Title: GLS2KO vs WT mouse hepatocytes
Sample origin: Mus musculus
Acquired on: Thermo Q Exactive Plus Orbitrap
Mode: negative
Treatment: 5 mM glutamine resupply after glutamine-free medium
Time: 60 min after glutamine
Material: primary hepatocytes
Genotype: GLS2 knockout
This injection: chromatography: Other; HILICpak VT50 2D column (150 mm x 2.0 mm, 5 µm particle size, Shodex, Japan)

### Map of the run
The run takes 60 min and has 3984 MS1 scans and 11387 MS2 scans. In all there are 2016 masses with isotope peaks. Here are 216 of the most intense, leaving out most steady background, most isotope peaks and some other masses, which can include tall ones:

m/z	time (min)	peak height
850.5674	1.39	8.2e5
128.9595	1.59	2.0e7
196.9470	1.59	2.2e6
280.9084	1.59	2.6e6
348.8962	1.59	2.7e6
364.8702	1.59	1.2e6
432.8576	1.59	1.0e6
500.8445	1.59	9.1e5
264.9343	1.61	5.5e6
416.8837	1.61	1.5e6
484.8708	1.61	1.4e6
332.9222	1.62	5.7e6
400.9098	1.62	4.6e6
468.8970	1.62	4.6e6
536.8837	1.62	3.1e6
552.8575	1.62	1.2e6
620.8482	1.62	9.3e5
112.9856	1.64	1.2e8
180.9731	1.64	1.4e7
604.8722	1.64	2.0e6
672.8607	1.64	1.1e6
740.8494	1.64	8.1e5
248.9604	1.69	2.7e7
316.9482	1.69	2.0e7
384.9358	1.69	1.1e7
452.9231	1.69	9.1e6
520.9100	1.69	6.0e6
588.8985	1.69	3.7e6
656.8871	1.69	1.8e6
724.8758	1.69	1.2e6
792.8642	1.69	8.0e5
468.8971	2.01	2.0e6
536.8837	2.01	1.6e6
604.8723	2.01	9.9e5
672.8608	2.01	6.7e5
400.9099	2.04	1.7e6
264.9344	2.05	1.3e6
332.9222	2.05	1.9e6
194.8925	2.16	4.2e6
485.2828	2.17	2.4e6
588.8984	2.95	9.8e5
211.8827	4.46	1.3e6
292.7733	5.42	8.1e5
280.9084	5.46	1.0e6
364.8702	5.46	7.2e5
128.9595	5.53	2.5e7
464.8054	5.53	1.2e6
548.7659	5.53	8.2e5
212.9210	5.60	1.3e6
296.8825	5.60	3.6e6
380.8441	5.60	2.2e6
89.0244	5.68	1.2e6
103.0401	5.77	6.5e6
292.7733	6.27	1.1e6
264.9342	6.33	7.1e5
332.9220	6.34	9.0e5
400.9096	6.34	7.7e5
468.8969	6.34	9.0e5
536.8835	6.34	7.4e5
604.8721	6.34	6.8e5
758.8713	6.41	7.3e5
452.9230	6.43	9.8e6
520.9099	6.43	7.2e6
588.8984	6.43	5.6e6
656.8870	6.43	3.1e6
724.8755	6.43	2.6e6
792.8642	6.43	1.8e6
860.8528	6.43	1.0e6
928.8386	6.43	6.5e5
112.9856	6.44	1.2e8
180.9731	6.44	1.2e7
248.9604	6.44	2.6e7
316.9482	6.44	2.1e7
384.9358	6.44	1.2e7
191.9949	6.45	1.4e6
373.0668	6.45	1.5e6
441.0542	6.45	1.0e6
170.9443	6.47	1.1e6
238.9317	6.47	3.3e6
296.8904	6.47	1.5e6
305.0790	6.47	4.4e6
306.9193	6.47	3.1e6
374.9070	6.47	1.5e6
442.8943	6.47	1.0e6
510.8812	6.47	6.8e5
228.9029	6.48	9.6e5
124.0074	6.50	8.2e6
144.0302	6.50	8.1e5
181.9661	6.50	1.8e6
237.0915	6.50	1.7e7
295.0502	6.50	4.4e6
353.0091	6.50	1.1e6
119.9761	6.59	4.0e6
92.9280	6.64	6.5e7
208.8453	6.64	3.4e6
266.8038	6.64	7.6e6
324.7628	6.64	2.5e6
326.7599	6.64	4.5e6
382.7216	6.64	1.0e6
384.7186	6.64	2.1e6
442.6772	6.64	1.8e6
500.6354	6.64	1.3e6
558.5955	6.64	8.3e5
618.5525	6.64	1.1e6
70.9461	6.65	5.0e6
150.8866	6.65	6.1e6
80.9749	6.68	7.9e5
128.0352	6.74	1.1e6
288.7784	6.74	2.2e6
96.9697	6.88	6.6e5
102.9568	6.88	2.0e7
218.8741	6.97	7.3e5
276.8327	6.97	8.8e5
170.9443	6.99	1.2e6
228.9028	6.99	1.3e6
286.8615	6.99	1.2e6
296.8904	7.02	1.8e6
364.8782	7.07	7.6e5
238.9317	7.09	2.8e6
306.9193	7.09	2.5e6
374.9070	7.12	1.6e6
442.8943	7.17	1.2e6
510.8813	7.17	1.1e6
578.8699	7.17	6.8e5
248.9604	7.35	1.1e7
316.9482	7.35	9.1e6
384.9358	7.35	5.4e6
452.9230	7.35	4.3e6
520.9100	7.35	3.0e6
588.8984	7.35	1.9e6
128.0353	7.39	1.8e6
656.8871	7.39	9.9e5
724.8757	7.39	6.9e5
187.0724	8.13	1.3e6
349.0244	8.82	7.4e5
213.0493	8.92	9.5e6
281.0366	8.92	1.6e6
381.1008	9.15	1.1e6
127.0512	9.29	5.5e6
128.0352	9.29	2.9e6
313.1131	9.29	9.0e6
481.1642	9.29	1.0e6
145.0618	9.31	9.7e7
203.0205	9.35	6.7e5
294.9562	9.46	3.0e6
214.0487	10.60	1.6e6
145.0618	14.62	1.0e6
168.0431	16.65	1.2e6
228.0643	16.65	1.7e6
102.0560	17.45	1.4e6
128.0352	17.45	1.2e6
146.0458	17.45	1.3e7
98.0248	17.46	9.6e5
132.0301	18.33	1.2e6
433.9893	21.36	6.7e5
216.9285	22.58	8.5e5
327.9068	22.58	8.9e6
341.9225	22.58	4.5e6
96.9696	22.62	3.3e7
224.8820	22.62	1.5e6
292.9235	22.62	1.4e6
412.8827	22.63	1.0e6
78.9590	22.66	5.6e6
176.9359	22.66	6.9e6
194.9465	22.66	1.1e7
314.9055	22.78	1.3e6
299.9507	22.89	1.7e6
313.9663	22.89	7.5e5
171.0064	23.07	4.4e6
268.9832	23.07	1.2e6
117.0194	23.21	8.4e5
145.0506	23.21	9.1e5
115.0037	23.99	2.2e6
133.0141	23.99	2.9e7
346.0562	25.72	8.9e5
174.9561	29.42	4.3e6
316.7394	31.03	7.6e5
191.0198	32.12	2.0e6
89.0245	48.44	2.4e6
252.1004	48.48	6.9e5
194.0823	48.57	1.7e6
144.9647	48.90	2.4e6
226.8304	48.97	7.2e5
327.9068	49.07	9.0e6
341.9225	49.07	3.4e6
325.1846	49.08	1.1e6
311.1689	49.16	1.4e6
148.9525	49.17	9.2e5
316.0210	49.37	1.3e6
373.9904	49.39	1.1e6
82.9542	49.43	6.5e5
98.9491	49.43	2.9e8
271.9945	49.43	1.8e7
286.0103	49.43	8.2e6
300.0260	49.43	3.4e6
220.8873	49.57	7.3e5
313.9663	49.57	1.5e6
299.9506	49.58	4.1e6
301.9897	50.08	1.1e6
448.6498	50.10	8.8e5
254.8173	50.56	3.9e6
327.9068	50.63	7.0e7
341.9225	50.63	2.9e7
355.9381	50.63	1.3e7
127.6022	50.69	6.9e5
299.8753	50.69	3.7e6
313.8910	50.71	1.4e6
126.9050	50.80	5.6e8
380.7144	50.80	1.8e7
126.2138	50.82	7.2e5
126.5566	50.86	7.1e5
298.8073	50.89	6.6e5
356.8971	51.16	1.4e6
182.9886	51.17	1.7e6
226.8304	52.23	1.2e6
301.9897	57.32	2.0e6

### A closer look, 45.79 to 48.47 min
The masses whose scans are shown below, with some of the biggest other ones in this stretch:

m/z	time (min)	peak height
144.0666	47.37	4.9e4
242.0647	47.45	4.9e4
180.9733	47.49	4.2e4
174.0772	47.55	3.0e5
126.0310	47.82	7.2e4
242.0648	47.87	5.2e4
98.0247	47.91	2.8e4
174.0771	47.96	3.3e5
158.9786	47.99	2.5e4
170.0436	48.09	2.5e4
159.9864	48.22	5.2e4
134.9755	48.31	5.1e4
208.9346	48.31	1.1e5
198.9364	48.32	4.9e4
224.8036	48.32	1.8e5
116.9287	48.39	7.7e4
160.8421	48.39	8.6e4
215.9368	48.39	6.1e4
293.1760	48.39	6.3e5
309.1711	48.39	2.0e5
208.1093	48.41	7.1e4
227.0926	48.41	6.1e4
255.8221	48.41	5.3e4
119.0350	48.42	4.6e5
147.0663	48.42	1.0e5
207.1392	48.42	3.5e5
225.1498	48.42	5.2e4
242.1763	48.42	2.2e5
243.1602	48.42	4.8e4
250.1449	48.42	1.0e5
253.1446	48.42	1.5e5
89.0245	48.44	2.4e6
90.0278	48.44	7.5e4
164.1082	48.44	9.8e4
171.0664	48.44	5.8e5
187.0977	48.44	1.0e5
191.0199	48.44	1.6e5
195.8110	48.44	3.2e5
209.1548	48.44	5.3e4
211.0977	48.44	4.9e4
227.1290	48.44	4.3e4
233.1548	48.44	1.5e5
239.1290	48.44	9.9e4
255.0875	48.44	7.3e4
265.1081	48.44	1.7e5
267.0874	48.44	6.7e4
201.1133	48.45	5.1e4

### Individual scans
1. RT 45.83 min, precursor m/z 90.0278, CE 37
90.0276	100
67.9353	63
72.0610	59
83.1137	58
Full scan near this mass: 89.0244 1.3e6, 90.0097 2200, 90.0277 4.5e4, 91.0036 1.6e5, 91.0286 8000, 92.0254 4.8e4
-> Best ion formula, uncertain: C3H5O3-. The selected precursor is its M+1 isotope peak.

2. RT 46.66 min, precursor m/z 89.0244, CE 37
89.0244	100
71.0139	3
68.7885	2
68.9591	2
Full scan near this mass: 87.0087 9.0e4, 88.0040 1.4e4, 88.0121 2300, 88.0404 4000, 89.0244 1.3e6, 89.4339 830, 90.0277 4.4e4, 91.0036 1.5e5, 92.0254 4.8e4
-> Tentatively Lactic acid, CC(O)C(=O)O (C3H6O3, [M-H]-).

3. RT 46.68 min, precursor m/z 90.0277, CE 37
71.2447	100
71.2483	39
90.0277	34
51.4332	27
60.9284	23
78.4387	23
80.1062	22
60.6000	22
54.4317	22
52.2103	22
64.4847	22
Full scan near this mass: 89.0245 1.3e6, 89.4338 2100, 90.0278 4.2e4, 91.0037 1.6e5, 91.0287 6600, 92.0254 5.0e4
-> Best ion formula, uncertain: C3H5O3-. The selected precursor is its M+1 isotope peak.

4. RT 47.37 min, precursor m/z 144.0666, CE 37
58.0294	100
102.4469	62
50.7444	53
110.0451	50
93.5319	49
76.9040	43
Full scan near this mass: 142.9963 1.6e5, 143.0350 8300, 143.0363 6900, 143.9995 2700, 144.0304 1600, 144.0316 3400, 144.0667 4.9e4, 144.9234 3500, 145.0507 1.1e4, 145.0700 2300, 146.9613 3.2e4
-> C6H10NO3-; most likely C6H11NO3 as [M-H]-. No structure assigned. Much of the strong signal is not assigned to this ion.

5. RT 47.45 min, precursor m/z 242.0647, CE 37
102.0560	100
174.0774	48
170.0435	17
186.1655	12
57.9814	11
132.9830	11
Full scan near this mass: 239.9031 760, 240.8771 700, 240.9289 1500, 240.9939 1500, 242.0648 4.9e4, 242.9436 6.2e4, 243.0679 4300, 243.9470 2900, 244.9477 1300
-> C8H13NNaO6-; most likely C7H13NO4 as [M-H+HCOONa]-. No structure assigned. Estimated probability 0.92. Class: Carboxylic acids and derivatives. This ion alone may not settle the call.
Peak formulas, by exact mass:
- 102.0560 C4H8NO2-
- 170.0435 C5H9NNaO4- loss of C3H4O2
- 174.0774 C7H12NO4- loss of CHNaO2

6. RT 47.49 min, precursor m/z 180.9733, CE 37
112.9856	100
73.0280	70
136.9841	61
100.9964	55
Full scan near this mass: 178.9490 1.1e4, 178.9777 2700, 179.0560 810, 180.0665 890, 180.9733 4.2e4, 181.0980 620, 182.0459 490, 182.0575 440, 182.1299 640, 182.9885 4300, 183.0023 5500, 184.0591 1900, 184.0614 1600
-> Likely Trifluoroacetic acid, O=C(O)C(F)(F)F (C2HF3O2, [M-H+HCOONa]-). This ion alone may not settle the call. Estimated probability 0.74.
Peak formulas, by exact mass:
- 112.9856 C2F3O2- loss of CHNaO2
- 136.9841 C2HF3NaO2- loss of CO2

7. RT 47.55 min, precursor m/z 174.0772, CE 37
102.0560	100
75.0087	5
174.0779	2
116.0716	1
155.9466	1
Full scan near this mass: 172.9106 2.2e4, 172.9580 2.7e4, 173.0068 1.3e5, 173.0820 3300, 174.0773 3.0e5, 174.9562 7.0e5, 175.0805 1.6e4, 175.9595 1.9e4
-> C7H12NO4-; most likely C7H13NO4 as [M-H]-. No structure assigned. Estimated probability 0.98. Class: Carboxylic acids and derivatives.
Peak formulas, by exact mass:
- 75.0087 C2H3O3- loss of C5H9NO
- 102.0560 C4H8NO2- loss of C3H4O2
- 174.0779 C7H12NO4- (precursor)

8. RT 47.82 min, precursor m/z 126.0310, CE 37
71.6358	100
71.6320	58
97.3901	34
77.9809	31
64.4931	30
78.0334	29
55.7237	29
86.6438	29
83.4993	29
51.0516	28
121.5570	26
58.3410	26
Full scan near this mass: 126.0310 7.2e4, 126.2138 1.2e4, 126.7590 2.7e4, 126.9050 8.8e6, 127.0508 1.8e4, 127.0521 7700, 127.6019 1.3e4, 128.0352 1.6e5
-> Best ion formula, uncertain: C4H4N3O2-. Much of the strong signal is not assigned to this ion.

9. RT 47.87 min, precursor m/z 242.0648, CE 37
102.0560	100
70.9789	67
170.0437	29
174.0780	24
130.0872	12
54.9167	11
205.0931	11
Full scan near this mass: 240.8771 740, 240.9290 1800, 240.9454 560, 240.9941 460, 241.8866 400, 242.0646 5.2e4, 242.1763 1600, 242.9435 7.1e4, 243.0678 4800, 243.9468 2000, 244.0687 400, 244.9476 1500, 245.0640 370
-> C8H13NNaO6-; most likely C7H13NO4 as [M-H+HCOONa]-. No structure assigned. Estimated probability 0.92. Class: Carboxylic acids and derivatives. This ion alone may not settle the call.
Peak formulas, by exact mass:
- 102.0560 C4H8NO2-
- 130.0872 C6H12NO2-
- 170.0437 C5H9NNaO4- loss of C3H4O2
- 174.0780 C7H12NO4- loss of CHNaO2

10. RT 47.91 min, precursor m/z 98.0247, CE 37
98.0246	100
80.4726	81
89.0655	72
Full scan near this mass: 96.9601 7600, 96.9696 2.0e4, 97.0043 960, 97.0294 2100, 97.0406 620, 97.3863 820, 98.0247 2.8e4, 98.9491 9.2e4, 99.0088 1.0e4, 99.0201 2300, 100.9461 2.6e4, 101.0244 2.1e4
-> Best ion formula, uncertain: C4H4NO2-. This ion alone may not settle the call. Much of the strong signal is not assigned to this ion.

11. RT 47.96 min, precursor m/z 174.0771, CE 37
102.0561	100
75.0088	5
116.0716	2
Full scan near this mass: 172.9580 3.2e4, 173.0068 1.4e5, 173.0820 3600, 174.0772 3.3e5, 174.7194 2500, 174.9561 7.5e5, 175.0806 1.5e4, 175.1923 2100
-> C7H12NO4-; most likely C7H13NO4 as [M-H]-. No structure assigned. Estimated probability 0.98. Class: Carboxylic acids and derivatives.
Peak formulas, by exact mass:
- 75.0088 C2H3O3- loss of C5H9NO
- 102.0561 C4H8NO2- loss of C3H4O2

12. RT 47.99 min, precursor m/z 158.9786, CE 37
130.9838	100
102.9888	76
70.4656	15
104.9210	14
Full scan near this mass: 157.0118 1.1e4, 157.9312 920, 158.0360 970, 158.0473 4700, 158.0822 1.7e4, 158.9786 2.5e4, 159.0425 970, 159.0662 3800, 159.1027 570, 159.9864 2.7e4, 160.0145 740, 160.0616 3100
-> Reads as magnesium adduct ion (MgC3H3O6-). A better scan would help confirm this. Estimated probability 0.84.

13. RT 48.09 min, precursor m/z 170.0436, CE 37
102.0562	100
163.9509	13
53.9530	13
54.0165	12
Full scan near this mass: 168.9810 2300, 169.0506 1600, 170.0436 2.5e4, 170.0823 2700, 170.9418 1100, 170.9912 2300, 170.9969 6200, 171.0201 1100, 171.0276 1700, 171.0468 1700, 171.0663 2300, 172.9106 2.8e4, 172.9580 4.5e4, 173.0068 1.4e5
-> The ion is C5H9NNaO4-. This ion alone may not settle the call. Estimated probability 0.93.
Peak formulas, by exact mass:
- 102.0562 C4H8NO2- loss of CHNaO2

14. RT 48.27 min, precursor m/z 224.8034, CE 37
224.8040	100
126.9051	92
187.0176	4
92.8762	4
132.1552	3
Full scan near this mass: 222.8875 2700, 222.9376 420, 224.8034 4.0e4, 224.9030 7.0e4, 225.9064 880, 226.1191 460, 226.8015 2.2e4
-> Likely inorganic or metal-containing ion. Estimated probability 0.65. The spectrum may be mixed.

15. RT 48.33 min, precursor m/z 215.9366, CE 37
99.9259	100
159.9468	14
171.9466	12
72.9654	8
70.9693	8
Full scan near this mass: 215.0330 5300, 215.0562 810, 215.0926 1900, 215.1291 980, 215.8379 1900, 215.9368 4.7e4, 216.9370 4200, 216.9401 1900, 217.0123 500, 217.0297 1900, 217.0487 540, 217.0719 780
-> Likely inorganic or metal-containing ion. Estimated probability 0.65.

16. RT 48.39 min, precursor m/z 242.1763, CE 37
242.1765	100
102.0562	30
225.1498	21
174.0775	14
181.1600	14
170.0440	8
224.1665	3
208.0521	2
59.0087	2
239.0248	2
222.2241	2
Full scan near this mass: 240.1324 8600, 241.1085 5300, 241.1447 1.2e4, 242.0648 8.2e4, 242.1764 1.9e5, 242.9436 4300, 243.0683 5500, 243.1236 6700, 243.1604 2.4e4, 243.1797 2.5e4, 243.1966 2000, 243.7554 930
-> C13H24NO3-; most likely C13H25NO3 as [M-H]-. No structure assigned. Estimated probability 0.96.
Candidates for C13H25NO3 [M-H]-, with the chance of each:
- 2-amino-4-oxotridecanoic acid, CCCCCCCCCC(=O)CC(N)C(=O)O 0.09
- C9:0 GABA, CCCCCCCCC(=O)NCCCC(=O)O (in silico) 0.05
- other 0.86
Peak formulas, by exact mass:
- 102.0562 C4H8NO2-
- 181.1600 C12H21O- loss of CH3NO2
- 224.1665 C13H22NO2- loss of H2O
- 225.1498 C13H21O3- loss of NH3
- 242.1765 C13H24NO3- (precursor)

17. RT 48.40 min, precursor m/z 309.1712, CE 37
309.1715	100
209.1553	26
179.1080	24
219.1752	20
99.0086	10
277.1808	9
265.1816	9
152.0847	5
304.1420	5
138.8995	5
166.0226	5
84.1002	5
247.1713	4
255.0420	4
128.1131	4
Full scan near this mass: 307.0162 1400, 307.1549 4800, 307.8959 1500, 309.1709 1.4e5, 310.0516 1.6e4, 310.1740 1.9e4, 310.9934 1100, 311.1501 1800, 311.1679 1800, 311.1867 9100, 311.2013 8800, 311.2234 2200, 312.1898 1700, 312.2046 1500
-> The ion is C17H25O5-. Estimated probability 0.91.
Peak formulas, by exact mass:
- 99.0086 C4H3O3-
- 152.0847 C9H12O2-•
- 179.1080 C11H15O2-
- 209.1553 C13H21O2-
- 219.1752 C15H23O- loss of C2H2O4
- 247.1713 C16H23O2- loss of CH2O3
- 265.1816 C16H25O3- loss of CO2
- 309.1715 C17H25O5- (precursor)

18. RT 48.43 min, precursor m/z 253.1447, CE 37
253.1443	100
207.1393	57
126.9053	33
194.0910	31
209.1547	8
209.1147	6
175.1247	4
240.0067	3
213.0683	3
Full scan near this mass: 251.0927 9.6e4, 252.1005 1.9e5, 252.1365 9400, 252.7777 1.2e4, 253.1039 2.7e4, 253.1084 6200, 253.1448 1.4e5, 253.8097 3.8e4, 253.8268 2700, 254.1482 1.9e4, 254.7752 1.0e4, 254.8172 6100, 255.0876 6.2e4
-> The ion is C14H21O4-.

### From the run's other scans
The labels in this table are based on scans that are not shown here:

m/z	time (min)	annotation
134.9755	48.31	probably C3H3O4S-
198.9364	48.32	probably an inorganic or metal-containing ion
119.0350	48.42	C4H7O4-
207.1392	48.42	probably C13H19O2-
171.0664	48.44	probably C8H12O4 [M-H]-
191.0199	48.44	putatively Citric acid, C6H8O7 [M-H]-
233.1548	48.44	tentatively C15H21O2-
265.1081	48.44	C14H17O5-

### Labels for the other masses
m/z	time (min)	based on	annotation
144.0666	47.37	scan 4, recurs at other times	probably C6H11NO3 [M-H]- (the spectrum may be mixed) (perhaps background, or a peak's tail)
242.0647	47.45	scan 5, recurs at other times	probably C7H13NO4 [M-H+HCOONa]- (perhaps background, or a peak's tail)
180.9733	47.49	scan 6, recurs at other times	likely Trifluoroacetic acid, C2HF3O2 [M-H+HCOONa]-, usually a lab contaminant (perhaps background, or a peak's tail)
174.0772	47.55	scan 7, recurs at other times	probably C7H13NO4 [M-H]- (perhaps background, or a peak's tail)
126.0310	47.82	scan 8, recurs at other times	tentatively C4H4N3O2- (the spectrum may be mixed) (perhaps background, or a peak's tail)
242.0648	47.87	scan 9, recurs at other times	probably C7H13NO4 [M-H+HCOONa]- (perhaps background, or a peak's tail)
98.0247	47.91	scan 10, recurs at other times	tentatively C4H4NO2- (the spectrum may be mixed) (perhaps background, or a peak's tail)
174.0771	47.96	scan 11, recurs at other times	probably C7H13NO4 [M-H]- (perhaps background, or a peak's tail)
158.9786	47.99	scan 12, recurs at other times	probably a magnesium adduct ion (perhaps background, or a peak's tail)
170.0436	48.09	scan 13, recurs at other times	probably C5H9NNaO4- (perhaps background, or a peak's tail)
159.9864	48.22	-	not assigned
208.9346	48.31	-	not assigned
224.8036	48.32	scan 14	probably an inorganic or metal-containing ion
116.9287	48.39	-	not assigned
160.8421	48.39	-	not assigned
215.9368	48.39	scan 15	probably an inorganic or metal-containing ion
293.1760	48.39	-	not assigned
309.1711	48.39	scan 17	C17H25O5-
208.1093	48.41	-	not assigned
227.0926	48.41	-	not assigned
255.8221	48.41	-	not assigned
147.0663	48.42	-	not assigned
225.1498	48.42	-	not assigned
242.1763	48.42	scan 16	probably C13H25NO3 [M-H]-
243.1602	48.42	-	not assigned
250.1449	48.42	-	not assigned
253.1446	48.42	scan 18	probably C14H21O4-
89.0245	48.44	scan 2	tentatively Lactic acid, C3H6O3 [M-H]-
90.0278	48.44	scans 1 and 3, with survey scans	probably an isotope peak of 89.0245
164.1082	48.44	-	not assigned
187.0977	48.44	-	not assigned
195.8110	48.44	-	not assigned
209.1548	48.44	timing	probably an in-source fragment of the molecule that gives 253.1446 (C14H21O4-)
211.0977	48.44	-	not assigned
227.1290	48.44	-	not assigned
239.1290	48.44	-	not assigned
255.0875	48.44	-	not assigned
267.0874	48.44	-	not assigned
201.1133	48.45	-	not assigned